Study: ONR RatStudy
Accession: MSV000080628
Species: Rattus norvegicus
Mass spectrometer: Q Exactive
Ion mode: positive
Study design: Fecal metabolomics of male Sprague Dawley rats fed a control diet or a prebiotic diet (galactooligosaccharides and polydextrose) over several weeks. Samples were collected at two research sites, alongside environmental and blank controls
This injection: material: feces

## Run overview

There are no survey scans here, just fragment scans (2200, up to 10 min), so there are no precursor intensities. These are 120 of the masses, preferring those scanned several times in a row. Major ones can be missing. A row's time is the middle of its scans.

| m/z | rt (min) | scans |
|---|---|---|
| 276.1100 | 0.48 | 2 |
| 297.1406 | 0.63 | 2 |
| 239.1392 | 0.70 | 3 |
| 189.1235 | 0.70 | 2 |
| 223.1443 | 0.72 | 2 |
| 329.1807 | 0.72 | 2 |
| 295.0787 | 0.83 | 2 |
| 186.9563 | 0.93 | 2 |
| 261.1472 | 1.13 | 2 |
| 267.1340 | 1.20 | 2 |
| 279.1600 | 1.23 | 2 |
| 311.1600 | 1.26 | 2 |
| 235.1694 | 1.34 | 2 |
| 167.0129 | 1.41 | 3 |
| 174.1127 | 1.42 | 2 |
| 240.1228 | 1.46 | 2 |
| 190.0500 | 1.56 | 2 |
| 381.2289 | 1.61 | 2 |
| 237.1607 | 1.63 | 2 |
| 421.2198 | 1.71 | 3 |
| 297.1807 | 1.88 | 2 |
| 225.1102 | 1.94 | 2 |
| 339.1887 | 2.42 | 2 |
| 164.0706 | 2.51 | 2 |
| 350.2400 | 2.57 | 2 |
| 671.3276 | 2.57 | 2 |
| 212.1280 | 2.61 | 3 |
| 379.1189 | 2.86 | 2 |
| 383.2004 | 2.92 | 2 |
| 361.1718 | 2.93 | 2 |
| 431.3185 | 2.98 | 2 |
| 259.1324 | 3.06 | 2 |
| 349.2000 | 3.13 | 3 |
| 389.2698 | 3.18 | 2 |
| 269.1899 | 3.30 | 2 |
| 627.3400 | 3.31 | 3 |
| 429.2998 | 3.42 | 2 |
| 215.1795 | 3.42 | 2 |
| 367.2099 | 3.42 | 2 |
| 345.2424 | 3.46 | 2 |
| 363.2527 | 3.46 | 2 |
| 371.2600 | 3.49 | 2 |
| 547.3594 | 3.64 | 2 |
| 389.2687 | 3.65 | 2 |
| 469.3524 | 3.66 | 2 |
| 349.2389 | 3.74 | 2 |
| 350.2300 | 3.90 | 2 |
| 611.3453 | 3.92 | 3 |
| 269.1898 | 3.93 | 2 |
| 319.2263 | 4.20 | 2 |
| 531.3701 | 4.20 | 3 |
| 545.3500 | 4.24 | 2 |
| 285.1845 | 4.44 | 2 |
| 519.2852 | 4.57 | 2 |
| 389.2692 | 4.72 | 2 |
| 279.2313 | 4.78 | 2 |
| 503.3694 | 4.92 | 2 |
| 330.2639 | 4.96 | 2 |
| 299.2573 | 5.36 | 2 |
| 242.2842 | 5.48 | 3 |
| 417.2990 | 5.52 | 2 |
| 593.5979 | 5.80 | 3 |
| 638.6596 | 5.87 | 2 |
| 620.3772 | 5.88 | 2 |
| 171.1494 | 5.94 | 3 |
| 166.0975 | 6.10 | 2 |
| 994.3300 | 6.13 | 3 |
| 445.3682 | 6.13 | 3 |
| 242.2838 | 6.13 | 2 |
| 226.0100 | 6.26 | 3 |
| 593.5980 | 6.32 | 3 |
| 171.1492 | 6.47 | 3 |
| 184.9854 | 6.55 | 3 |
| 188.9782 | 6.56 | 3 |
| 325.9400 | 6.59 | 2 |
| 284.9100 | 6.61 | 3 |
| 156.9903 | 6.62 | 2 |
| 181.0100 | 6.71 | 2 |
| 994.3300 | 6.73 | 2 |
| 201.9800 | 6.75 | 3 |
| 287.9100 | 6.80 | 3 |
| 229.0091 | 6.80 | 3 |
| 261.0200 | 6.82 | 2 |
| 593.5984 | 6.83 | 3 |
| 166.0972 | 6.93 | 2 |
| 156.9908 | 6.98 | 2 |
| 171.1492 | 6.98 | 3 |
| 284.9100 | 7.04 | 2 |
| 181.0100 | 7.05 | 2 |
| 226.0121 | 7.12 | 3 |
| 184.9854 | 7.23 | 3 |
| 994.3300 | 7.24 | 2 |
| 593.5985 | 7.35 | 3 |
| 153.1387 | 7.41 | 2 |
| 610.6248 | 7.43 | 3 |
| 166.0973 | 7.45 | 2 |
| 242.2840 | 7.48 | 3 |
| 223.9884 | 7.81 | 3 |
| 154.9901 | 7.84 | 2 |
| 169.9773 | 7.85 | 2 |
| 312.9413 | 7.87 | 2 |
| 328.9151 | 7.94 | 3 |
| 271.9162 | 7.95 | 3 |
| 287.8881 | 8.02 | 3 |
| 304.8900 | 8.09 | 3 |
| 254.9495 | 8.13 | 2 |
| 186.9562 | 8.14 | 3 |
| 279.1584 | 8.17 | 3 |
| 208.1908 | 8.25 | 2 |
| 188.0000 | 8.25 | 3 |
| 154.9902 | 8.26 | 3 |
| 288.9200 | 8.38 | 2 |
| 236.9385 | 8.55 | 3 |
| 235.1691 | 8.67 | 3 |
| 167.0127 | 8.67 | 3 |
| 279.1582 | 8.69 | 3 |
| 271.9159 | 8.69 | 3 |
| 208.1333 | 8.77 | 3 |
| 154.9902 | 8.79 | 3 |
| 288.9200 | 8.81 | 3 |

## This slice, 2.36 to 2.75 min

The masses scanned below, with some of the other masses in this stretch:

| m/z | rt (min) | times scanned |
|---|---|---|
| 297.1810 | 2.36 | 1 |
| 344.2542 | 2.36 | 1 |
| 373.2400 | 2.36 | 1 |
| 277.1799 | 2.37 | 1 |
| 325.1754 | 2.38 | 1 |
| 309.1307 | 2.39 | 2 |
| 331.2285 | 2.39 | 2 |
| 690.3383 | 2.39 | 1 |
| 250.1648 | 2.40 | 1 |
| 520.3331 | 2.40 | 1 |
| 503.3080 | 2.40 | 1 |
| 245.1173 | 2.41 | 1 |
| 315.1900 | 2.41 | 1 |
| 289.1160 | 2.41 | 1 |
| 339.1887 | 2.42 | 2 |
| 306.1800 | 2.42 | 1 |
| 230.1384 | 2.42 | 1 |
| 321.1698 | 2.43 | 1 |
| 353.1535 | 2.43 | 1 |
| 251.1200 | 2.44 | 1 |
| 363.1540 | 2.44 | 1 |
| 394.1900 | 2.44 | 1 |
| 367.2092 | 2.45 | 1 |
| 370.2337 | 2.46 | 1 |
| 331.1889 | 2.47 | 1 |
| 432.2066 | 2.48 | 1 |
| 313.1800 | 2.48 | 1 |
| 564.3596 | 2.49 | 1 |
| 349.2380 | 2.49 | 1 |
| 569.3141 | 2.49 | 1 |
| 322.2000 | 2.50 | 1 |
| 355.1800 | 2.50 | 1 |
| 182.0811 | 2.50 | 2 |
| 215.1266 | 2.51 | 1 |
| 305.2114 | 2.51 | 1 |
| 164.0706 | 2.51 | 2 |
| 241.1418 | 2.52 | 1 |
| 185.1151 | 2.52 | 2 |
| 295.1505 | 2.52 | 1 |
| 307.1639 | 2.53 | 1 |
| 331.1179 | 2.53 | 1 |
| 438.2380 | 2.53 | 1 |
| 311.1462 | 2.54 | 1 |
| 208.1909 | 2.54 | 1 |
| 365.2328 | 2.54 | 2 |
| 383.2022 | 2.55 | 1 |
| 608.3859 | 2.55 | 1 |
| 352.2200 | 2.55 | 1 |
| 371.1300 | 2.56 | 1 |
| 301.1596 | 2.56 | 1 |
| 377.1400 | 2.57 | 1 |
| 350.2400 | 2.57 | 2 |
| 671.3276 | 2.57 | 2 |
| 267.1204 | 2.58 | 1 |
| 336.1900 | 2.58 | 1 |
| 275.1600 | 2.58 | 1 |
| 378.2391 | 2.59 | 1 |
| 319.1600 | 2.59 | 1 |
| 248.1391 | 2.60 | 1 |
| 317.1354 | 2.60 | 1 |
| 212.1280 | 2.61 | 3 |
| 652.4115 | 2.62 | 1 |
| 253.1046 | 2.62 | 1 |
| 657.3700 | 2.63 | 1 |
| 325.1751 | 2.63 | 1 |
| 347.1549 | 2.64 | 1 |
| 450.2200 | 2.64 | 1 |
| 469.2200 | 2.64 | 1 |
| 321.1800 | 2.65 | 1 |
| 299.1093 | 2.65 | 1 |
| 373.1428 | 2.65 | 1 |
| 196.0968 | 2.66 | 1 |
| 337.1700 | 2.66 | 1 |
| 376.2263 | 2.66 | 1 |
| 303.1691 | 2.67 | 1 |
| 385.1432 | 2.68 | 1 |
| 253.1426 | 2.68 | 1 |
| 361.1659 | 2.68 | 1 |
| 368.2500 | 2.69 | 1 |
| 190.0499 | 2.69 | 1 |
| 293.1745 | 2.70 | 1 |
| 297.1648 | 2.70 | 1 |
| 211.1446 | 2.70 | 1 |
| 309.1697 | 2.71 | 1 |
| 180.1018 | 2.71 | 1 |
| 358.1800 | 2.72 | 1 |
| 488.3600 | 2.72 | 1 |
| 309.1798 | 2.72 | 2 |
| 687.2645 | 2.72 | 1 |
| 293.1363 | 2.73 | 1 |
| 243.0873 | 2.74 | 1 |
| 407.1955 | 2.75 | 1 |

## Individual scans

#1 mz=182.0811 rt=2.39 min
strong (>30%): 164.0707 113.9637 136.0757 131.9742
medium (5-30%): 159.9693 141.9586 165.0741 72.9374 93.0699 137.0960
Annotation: Likely formula C9H11NO3 ([M+H]+, ion C9H12NO3+). Much of the strong signal is not assigned to this ion.

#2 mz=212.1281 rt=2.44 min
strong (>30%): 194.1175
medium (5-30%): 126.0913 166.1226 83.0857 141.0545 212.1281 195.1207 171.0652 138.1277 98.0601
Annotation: Ion formula C11H18NO3+; adduct and structure open. (p = 1.00).
Fragment ions: 83.0857: C6H11+; 98.0601: C5H8NO+; 126.0913: C7H12NO+ (C4H6O2 lost); 138.1277: C9H16N+ (C2H2O3 lost); 141.0545: C7H9O3+ (C4H9N lost); 166.1226: C10H16NO+ (CH2O2 lost); 194.1175: C11H16NO2+ (H2O lost); 212.1281: precursor

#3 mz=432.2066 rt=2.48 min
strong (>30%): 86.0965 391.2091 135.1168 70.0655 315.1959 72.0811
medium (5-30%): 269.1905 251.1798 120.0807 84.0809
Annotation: Small ions: 135.1168 C10H15+, 120.0807 C8H10N+, 86.0965 C5H12N+, 84.0809 C5H10N+, 72.0811 C4H10N+, 70.0655 C4H8N+. Often a marker: 120.0807 (phenylalanine immonium), 86.0965 (leucine or isoleucine immonium), 84.0809 (lysine or pipecolate immonium); isomers are possible.

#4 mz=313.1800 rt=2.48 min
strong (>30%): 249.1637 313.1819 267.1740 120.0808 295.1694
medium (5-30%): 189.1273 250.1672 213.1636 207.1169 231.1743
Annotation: Losses from the precursor: H2O to 295.1694, CH2O2 to 267.1740, CH2O2 + H2O to 249.1637. Small ions: 120.0808 C8H10N+. Often a marker: 120.0808 (phenylalanine immonium); isomers are possible.

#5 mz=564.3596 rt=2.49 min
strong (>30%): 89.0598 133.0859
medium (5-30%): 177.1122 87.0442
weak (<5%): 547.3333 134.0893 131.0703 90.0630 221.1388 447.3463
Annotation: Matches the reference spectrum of dodecaethylene glycol. Formula C24H50O13, ion [M+NH4]+, structure OCCOCCOCCOCCOCCOCCOCCOCCOCCOCCOCCOCCO.
Fragment ions: 87.0442: C4H7O2+; 89.0598: C4H9O2+ from *CCOCCO; 131.0703: C6H11O3+; 133.0859: C6H13O3+ from *CCOCCOCCO; 177.1122: C8H17O4+ from *CCOCCOCCOCCO; 221.1388: C10H21O5+ from *CCOCCOCCOCCOCCO; 547.3333: C24H51O13+ (NH3 lost)

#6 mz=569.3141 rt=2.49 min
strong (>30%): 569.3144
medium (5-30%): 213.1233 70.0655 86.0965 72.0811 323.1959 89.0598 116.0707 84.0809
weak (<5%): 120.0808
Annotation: Elutes with scan 5, and together they fit one molecule, C24H50O13, as [M+NH4]+ there and [M+Na]+ here. Going by this scan only: Small ions: 120.0808 C8H10N+, 116.0707 C5H10NO2+, 89.0598 C4H9O2+, 86.0965 C5H12N+, 84.0809 C5H10N+, 72.0811 C4H10N+, 70.0655 C4H8N+. Often a marker: 120.0808 (phenylalanine immonium), 89.0598 (polyethylene glycol unit), 86.0965 (leucine or isoleucine immonium); isomers are possible.

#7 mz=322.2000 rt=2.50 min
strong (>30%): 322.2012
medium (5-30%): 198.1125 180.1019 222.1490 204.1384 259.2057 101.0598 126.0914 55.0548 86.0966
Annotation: Best ion formula, uncertain: C18H28NO4+. (p = 0.79).
Fragment ions: 55.0548: C4H7+; 86.0966: C5H12N+; 101.0598: C5H9O2+; 126.0914: C7H12NO+; 180.1019: C10H14NO2+; 198.1125: C10H16NO3+; 204.1384: C13H18NO+; 222.1490: C13H20NO2+; 322.2012: precursor

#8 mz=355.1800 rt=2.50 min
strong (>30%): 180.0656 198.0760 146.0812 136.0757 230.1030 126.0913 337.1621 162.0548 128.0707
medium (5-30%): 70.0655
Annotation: Small ions: 146.0812 C6H12NO3+, 70.0655 C4H8N+. Often a marker: 70.0655 (proline immonium); isomers are possible.

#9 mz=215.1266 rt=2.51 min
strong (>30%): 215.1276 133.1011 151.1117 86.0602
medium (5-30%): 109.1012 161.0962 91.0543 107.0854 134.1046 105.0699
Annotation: Likely formula C11H18O4 ([M+H]+, ion C11H19O4+). (p = 0.97).
Fragment ions: 91.0543: C7H7+; 105.0699: C8H9+; 107.0854: C8H11+; 109.1012: C8H13+; 133.1011: C10H13+; 151.1117: C10H15O+ (CH2O2 + H2O lost); 161.0962: C11H13O+ (3 H2O lost); 215.1276: precursor

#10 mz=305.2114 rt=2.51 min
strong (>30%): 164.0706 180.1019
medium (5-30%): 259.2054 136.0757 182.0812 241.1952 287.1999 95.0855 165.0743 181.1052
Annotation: Ion formula C19H29O3+; adduct and structure open. This ion alone may not settle the call. Much of the strong signal is not assigned to this ion.

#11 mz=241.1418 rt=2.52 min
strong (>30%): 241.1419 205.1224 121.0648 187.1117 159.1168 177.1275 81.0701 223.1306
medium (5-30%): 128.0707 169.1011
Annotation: Losses from the precursor: H2O to 223.1306, 3 H2O to 187.1117. Small ions: 81.0701 C6H9+.

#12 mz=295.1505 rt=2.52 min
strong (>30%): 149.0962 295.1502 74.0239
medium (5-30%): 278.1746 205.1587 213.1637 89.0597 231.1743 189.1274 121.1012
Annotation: Best ion formula, uncertain: C14H24NaO5+. A better scan would help confirm this. (p = 0.72).
Fragment ions: 89.0597: C4H9O2+; 121.1012: C9H13+; 149.0962: C10H13O+; 189.1274: C13H17O+; 295.1502: precursor

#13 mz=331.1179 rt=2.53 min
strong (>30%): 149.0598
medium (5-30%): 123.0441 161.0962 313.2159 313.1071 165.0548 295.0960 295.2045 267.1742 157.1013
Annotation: Likely formula C18H18O6 ([M+H]+, ion C18H19O6+). (p = 0.79).
Fragment ions: 123.0441: C7H7O2+; 149.0598: C9H9O2+; 157.1013: C12H13+; 161.0962: C11H13O+; 165.0548: C9H9O3+; 295.0960: C18H15O4+ (2 H2O lost); 313.1071: C18H17O5+ (H2O lost)

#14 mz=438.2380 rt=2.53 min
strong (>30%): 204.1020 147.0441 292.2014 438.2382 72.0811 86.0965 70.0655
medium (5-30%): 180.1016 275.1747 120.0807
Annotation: [M+H]+ of C25H31N3O4; a weak lead is Dicoumaroyl Spermidine, O=C(C=Cc1ccc(O)cc1)NCCCCNCCCNC(=O)C=Cc1ccc(O)cc1 or something close to it. (p = 0.59).
Candidates for C25H31N3O4 [M+H]+, with the chance of each: Dicoumaroyl Spermidine, O=C(C=Cc1ccc(O)cc1)NCCCCNCCCNC(=O)C=Cc1ccc(O)cc1 (0.49); O=C1CC(c2ccc(O)cc2)NCCCN(C(=O)C=Cc2ccc(O)cc2)CCCCN1 (0.09); O=C1CC(c2ccc(O)cc2)NCCCCN(C(=O)C=Cc2ccc(O)cc2)CCCN1 (in silico) (0.03); not listed (0.39)
Fragment ions: 70.0655: C4H8N+; 72.0811: C4H10N+; 86.0965: C5H12N+; 120.0807: C8H10N+; 147.0441: C9H7O2+; 180.1016: C10H14NO2+; 204.1020: C12H14NO2+; 275.1747: C16H23N2O2+; 292.2014: C16H26N3O2+; 438.2382: precursor

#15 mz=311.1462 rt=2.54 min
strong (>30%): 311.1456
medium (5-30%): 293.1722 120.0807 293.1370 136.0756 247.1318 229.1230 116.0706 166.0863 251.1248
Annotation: Losses from the precursor: H2O to 293.1370, C2H4O2 to 251.1248, CH2O2 + H2O to 247.1318. Small ions: 120.0807 C8H10N+, 116.0706 C5H10NO2+. Often a marker: 120.0807 (phenylalanine immonium); isomers are possible.

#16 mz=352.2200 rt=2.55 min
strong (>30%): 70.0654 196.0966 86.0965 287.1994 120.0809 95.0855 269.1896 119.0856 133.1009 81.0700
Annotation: Small ions: 120.0809 C8H10N+, 119.0856 C9H11+, 95.0855 C7H11+, 86.0965 C5H12N+, 81.0700 C6H9+, 70.0654 C4H8N+. Often a marker: 120.0809 (phenylalanine immonium), 86.0965 (leucine or isoleucine immonium), 70.0654 (proline immonium); isomers are possible.

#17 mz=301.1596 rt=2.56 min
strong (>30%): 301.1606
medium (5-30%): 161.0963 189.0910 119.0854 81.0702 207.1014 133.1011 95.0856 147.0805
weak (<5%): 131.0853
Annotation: Small ions: 133.1011 C10H13+, 119.0854 C9H11+, 95.0856 C7H11+, 81.0702 C6H9+.

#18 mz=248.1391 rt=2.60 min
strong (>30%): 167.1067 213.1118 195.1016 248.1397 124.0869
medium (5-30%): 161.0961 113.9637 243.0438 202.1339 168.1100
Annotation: Likely formula C13H17N3O2 ([M+H]+, ion C13H18N3O2+). (p = 0.94).
Candidates for C13H17N3O2 [M+H]+, with the chance of each: 2-(1H-benzimidazol-2-ylamino)-3-methylpentanoic acid, CCC(C)C(Nc1nc2ccccc2[nH]1)C(=O)O (0.15); 2-(1H-benzimidazol-2-ylamino)-4-methylpentanoic acid, CC(C)CC(Nc1nc2ccccc2[nH]1)C(=O)O (0.09); not listed (0.76)
Fragment ions: 124.0869: C6H10N3+; 161.0961: C11H13O+ (C2H5N3O lost); 167.1067: C10H15O2+ (C3H3N3 lost); 202.1339: C12H16N3+ (CH2O2 lost); 248.1397: precursor

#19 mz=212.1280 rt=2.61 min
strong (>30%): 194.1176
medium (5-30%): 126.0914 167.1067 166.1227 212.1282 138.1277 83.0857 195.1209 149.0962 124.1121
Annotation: Ion formula C11H18NO3+; adduct and structure open. (p = 1.00).
Fragment ions: 83.0857: C6H11+; 124.1121: C8H14N+ (C3H4O3 lost); 126.0914: C7H12NO+ (C4H6O2 lost); 138.1277: C9H16N+ (C2H2O3 lost); 149.0962: C10H13O+ (CH5NO2 lost); 166.1227: C10H16NO+ (CH2O2 lost); 167.1067: C10H15O2+ (CH3NO lost); 194.1176: C11H16NO2+ (H2O lost); 212.1282: precursor

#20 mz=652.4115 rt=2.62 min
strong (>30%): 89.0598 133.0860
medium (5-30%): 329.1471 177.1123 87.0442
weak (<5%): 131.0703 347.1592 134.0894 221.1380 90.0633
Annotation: Ion formula C28H62NO15+; adduct and structure open. (p = 0.97).
Fragment ions: 87.0442: C4H7O2+; 89.0598: C4H9O2+; 131.0703: C6H11O3+; 133.0860: C6H13O3+; 177.1123: C8H17O4+

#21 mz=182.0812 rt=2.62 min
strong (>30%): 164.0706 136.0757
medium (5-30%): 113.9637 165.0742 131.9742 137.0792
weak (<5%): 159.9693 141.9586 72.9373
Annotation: Likely formula C9H11NO3 ([M+H]+, ion C9H12NO3+). (p = 0.90).
Fragment ions: 136.0757: C8H10NO+ (CH2O2 lost); 164.0706: C9H10NO2+ (H2O lost)

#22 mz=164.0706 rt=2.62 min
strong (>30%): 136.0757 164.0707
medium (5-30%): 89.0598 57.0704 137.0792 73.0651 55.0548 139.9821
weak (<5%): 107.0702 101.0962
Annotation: Ion formula C9H10NO2+; adduct and structure open. (p = 1.00).
Candidates for C9H11NO3 [M+H-H2O]+, with the chance of each: Tyrosine, NC(Cc1ccc(O)cc1)C(=O)O (0.15); not listed (0.85)
Fragment ions: 55.0548: C4H7+; 136.0757: C8H10NO+ (CO lost); 164.0707: precursor

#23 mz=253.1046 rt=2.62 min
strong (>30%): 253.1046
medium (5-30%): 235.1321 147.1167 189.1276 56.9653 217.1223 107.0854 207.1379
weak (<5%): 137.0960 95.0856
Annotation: Small ions: 107.0854 C8H11+, 95.0856 C7H11+.

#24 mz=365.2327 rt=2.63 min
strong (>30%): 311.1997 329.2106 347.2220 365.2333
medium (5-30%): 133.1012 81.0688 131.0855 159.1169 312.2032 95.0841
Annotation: Likely formula C21H32O5 ([M+H]+, ion C21H33O5+). (p = 0.82).
Candidates for C21H32O5 [M+H]+, with the chance of each: 3a,11b,21-Trihydroxy-20-oxo-5b-pregnan-18-al, CC12CCC(O)CC1CCC1C2C(O)CC2(C=O)C(C(=O)CO)CCC12 (0.26); Tetrahydrocortisone, CC12CCC(O)CC1CCC1C2C(=O)CC2(C)C1CCC2(O)C(=O)CO (0.11); CC12C(=O)CC(O)CC1CCC1C2CCC2(C)C1CCC2(O)C(=O)CO (0.04); Tetrahydroaldosterone, CC12CCC(O)CC1CCC1C2C2CC3(C(O)O2)C(C(=O)CO)CCC13 (0.04); not listed (0.55)
Fragment ions: 81.0688: C6H9+; 131.0855: C10H11+; 133.1012: C10H13+; 159.1169: C12H15+; 311.1997: C21H27O2+ (3 H2O lost); 329.2106: C21H29O3+ (2 H2O lost); 347.2220: C21H31O4+ (H2O lost); 365.2333: precursor

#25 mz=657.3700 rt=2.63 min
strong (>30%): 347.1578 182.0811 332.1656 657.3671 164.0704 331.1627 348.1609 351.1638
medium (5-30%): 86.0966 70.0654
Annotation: Small ions: 86.0966 C5H12N+, 70.0654 C4H8N+. Often a marker: 86.0966 (leucine or isoleucine immonium), 70.0654 (proline immonium); isomers are possible.

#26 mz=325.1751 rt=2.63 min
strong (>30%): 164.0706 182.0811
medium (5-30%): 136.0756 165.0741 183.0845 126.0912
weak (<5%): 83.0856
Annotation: Ion formula C19H26NaO3+; adduct and structure open. This ion alone may not settle the call. Much of the strong signal is not assigned to this ion.

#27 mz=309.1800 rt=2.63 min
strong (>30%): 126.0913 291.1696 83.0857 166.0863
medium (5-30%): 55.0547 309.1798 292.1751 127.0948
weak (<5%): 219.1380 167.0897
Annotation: Formula C16H24N2O4 ([M+H]+), rings plus double bonds: 6. No structure assigned.
Fragment ions: 55.0547: C4H7+; 83.0857: C6H11+; 126.0913: C7H12NO+; 166.0863: C9H12NO2+; 219.1380: C14H19O2+ (C2H6N2O2 lost); 291.1696: C16H23N2O3+ (H2O lost); 309.1798: precursor

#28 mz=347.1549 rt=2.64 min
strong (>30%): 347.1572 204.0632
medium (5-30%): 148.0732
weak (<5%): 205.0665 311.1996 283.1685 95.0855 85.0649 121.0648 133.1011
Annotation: Best ion formula, uncertain: C16H24N2NaO5+. This spectrum alone may not be enough to confirm it. (p = 0.70).
Fragment ions: 85.0649: C5H9O+; 95.0855: C7H11+; 121.0648: C8H9O+; 133.1011: C10H13+; 148.0732: C7H11NNaO+; 204.0632: C9H11NNaO3+; 347.1572: precursor

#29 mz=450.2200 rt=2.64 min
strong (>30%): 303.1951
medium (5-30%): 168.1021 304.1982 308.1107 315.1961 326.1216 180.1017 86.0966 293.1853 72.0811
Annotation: Best ion formula, uncertain: C22H32N3O7+. A better scan would help confirm this. (p = 0.69).
Fragment ions: 72.0811: C4H10N+; 86.0966: C5H12N+; 168.1021: C9H14NO2+; 180.1017: C10H14NO2+; 293.1853: C16H25N2O3+; 303.1951: C19H27O3+; 308.1107: C15H18NO6+; 315.1961: C20H27O3+; 326.1216: C15H20NO7+

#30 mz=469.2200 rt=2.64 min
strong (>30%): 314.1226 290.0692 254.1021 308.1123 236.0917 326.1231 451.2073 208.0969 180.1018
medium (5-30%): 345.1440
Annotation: Likely formula C22H32N2O9 ([M+H]+, ion C22H33N2O9+). (p = 0.75).
Fragment ions: 180.1018: C10H14NO2+; 208.0969: C11H14NO3+; 236.0917: C12H14NO4+; 254.1021: C12H16NO5+; 308.1123: C15H18NO6+; 314.1226: C14H20NO7+; 326.1231: C15H20NO7+; 451.2073: C22H31N2O8+ (H2O lost)

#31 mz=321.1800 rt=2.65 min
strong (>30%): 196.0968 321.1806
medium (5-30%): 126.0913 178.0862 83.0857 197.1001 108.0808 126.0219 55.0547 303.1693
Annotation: Best ion formula, uncertain: C17H25N2O4+. (p = 0.81).
Fragment ions: 55.0547: C4H7+; 83.0857: C6H11+; 108.0808: C7H10N+; 126.0913: C7H12NO+; 178.0862: C10H12NO2+; 196.0968: C10H14NO3+; 303.1693: C17H23N2O3+ (H2O lost); 321.1806: precursor

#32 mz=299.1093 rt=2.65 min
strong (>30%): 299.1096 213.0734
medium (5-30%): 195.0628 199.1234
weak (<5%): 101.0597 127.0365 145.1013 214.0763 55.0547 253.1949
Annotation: Best ion formula, uncertain: C12H20NaO7+. (p = 0.53).
Fragment ions: 55.0547: C4H7+; 101.0597: C5H9O2+; 127.0365: C4H8NaO3+; 145.1013: C11H13+; 195.0628: C8H12NaO4+; 213.0734: C8H14NaO5+ (C4H6O2 lost); 299.1096: precursor

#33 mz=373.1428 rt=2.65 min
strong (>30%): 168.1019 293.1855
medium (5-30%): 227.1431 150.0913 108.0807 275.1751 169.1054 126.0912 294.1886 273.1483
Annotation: Losses from the precursor: SO3 to 293.1855. Small ions: 108.0807 C7H10N+.

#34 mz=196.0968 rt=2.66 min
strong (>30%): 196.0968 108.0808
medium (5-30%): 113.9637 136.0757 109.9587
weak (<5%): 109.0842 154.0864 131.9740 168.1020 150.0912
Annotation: Likely formula C10H13NO3 ([M+H]+, ion C10H14NO3+). (p = 0.95).
Fragment ions: 108.0808: C7H10N+ (C3H4O3 lost); 136.0757: C8H10NO+ (C2H4O2 lost); 150.0912: C9H12NO+ (CH2O2 lost); 154.0864: C8H12NO2+ (C2H2O lost); 168.1020: C9H14NO2+ (CO lost); 196.0968: precursor

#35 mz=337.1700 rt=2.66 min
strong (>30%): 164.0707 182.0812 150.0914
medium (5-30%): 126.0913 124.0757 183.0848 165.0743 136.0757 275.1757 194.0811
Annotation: Ranked ion formulas (unconfirmed): C12H25N4O7+, score 0.15.

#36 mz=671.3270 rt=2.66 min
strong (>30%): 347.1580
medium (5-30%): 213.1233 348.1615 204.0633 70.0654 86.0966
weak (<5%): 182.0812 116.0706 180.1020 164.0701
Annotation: Small ions: 86.0966 C5H12N+, 70.0654 C4H8N+.

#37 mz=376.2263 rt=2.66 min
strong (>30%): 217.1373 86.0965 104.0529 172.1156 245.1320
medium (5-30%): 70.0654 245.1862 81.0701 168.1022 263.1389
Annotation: Best ion formula, uncertain: C20H30N3O4+. A better scan would help confirm this. Much of the strong signal is not assigned to this ion.

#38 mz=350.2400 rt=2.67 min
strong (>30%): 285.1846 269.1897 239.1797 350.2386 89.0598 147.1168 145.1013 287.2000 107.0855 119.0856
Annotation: Best ion formula, uncertain: C21H33O4+. What was isolated is the M+1 isotope of that ion. (p = 0.53)

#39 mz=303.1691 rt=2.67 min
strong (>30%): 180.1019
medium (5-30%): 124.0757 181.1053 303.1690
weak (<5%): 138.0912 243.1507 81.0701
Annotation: Best ion formula, uncertain: C17H23N2O3+. (p = 0.53).
Fragment ions: 124.0757: C7H10NO+; 180.1019: C10H14NO2+; 303.1690: precursor

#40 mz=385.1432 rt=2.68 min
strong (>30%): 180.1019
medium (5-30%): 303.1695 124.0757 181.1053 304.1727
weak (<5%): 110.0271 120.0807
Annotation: Ranked ion formulas (unconfirmed): C17H25N2O6S+, score 0.18.

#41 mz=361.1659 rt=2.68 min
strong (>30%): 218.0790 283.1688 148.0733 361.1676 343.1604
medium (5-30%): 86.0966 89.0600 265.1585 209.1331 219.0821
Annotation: Small ions: 89.0600 C4H9O2+, 86.0966 C5H12N+. Often a marker: 89.0600 (polyethylene glycol unit), 86.0966 (leucine or isoleucine immonium); isomers are possible. Ranked ion formulas (unconfirmed): C21H21N4O2+, score 0.22.

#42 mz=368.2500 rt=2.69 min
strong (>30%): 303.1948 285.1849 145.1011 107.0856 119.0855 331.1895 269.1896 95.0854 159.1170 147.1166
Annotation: Best ion formula, uncertain: C21H35O5+. What was isolated is the M+1 isotope of that ion. (p = 0.51)

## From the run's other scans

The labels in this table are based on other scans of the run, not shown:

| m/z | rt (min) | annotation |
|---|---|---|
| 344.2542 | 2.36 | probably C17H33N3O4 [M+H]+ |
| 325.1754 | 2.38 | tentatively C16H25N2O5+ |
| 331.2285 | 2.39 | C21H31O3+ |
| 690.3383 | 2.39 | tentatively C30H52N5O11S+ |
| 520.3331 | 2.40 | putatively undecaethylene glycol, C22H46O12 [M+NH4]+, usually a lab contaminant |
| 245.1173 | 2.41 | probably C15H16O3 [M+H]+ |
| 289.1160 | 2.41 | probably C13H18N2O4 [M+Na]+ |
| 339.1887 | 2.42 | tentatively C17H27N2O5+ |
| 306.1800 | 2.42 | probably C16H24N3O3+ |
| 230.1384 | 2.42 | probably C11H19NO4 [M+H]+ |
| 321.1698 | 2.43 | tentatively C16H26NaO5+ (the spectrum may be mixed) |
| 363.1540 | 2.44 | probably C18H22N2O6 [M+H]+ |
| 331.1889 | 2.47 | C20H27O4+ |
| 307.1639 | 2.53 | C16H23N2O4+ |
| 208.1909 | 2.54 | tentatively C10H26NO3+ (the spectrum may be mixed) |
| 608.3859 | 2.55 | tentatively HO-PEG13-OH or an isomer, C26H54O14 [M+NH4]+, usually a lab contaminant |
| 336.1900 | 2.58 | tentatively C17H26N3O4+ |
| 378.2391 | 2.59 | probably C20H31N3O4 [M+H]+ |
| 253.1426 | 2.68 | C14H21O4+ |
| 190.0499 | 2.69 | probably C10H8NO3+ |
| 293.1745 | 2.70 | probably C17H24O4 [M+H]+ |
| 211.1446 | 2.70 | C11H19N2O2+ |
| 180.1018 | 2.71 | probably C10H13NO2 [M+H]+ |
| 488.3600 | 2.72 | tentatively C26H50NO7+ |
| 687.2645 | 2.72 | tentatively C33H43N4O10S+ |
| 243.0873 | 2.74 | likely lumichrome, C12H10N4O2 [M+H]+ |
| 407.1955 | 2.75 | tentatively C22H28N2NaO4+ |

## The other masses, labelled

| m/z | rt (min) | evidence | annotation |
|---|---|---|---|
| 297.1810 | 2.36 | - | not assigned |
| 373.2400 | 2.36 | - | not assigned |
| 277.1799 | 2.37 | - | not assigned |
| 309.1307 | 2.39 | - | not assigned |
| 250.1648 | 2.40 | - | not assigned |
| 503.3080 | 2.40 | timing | probably [M+H]+ of the molecule that gives 520.3331 (putatively undecaethylene glycol), usually a lab contaminant |
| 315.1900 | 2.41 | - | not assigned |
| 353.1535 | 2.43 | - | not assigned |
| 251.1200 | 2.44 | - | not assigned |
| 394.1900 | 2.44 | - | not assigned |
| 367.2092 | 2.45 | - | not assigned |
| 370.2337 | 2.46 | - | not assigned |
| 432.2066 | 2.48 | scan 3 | not assigned |
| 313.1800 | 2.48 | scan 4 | not assigned |
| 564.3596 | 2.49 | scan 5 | putatively dodecaethylene glycol, C24H50O13 [M+NH4]+, usually a lab contaminant |
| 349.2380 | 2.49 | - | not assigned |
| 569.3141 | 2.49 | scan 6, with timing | probably [M+Na]+ of the molecule that gives 564.3596 (putatively dodecaethylene glycol), usually a lab contaminant |
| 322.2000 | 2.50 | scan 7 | tentatively C18H28NO4+ |
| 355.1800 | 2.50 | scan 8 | not assigned |
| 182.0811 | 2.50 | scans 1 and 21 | probably C9H11NO3 [M+H]+ (the spectrum may be mixed) |
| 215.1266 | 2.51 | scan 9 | probably C11H18O4 [M+H]+ |
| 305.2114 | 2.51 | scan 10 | probably C19H29O3+ (the spectrum may be mixed) |
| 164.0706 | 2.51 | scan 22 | C9H10NO2+ |
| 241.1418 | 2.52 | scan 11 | not assigned |
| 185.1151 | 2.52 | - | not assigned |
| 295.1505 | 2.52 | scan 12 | tentatively C14H24NaO5+ |
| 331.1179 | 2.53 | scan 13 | probably C18H18O6 [M+H]+ |
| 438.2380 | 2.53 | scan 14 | tentatively Dicoumaroyl Spermidine or an isomer, C25H31N3O4 [M+H]+ |
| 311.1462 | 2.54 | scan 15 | not assigned |
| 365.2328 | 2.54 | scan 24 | probably C21H32O5 [M+H]+ |
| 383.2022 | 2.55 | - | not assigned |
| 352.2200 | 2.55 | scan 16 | not assigned |
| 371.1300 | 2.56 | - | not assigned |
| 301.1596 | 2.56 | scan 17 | not assigned |
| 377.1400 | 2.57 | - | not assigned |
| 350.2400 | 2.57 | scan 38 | perhaps an isotope peak of C21H33O4+ |
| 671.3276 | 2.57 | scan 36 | not assigned |
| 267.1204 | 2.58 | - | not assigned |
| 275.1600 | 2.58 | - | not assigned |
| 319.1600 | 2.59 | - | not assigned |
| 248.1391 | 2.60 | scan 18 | probably C13H17N3O2 [M+H]+ |
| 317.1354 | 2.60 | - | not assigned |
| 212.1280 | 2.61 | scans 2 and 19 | C11H18NO3+ |
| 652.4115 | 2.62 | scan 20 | C28H62NO15+ |
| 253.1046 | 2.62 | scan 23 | not assigned |
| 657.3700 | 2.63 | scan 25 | not assigned |
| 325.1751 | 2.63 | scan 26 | probably C19H26NaO3+ (the spectrum may be mixed) |
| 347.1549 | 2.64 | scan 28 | tentatively C16H24N2NaO5+ |
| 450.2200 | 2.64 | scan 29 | tentatively C22H32N3O7+ |
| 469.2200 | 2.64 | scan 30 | probably C22H32N2O9 [M+H]+ |
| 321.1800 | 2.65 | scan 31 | tentatively C17H25N2O4+ |
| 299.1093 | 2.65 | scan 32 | tentatively C12H20NaO7+ |
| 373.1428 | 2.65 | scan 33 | not assigned |
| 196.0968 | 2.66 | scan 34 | probably C10H13NO3 [M+H]+ |
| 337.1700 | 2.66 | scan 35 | not assigned |
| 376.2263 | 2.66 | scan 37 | tentatively C20H30N3O4+ (the spectrum may be mixed) |
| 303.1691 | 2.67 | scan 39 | tentatively C17H23N2O3+ |
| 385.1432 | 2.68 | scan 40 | not assigned |
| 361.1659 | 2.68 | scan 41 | not assigned |
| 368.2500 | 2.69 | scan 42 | perhaps an isotope peak of C21H35O5+ |
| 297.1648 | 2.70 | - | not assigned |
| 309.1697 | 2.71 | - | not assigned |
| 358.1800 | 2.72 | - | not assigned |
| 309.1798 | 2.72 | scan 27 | probably C16H24N2O4 [M+H]+ |
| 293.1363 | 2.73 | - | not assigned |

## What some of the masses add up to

- At 2.40 min, 2 masses probably come from one molecule, putatively undecaethylene glycol (C22H46O12), usually a lab contaminant: 520.3331 [M+NH4]+ and 503.3080 [M+H]+.
- At 2.49 min, 2 masses probably come from one molecule, putatively dodecaethylene glycol (C24H50O13), usually a lab contaminant: 564.3596 [M+NH4]+ and 569.3141 [M+Na]+.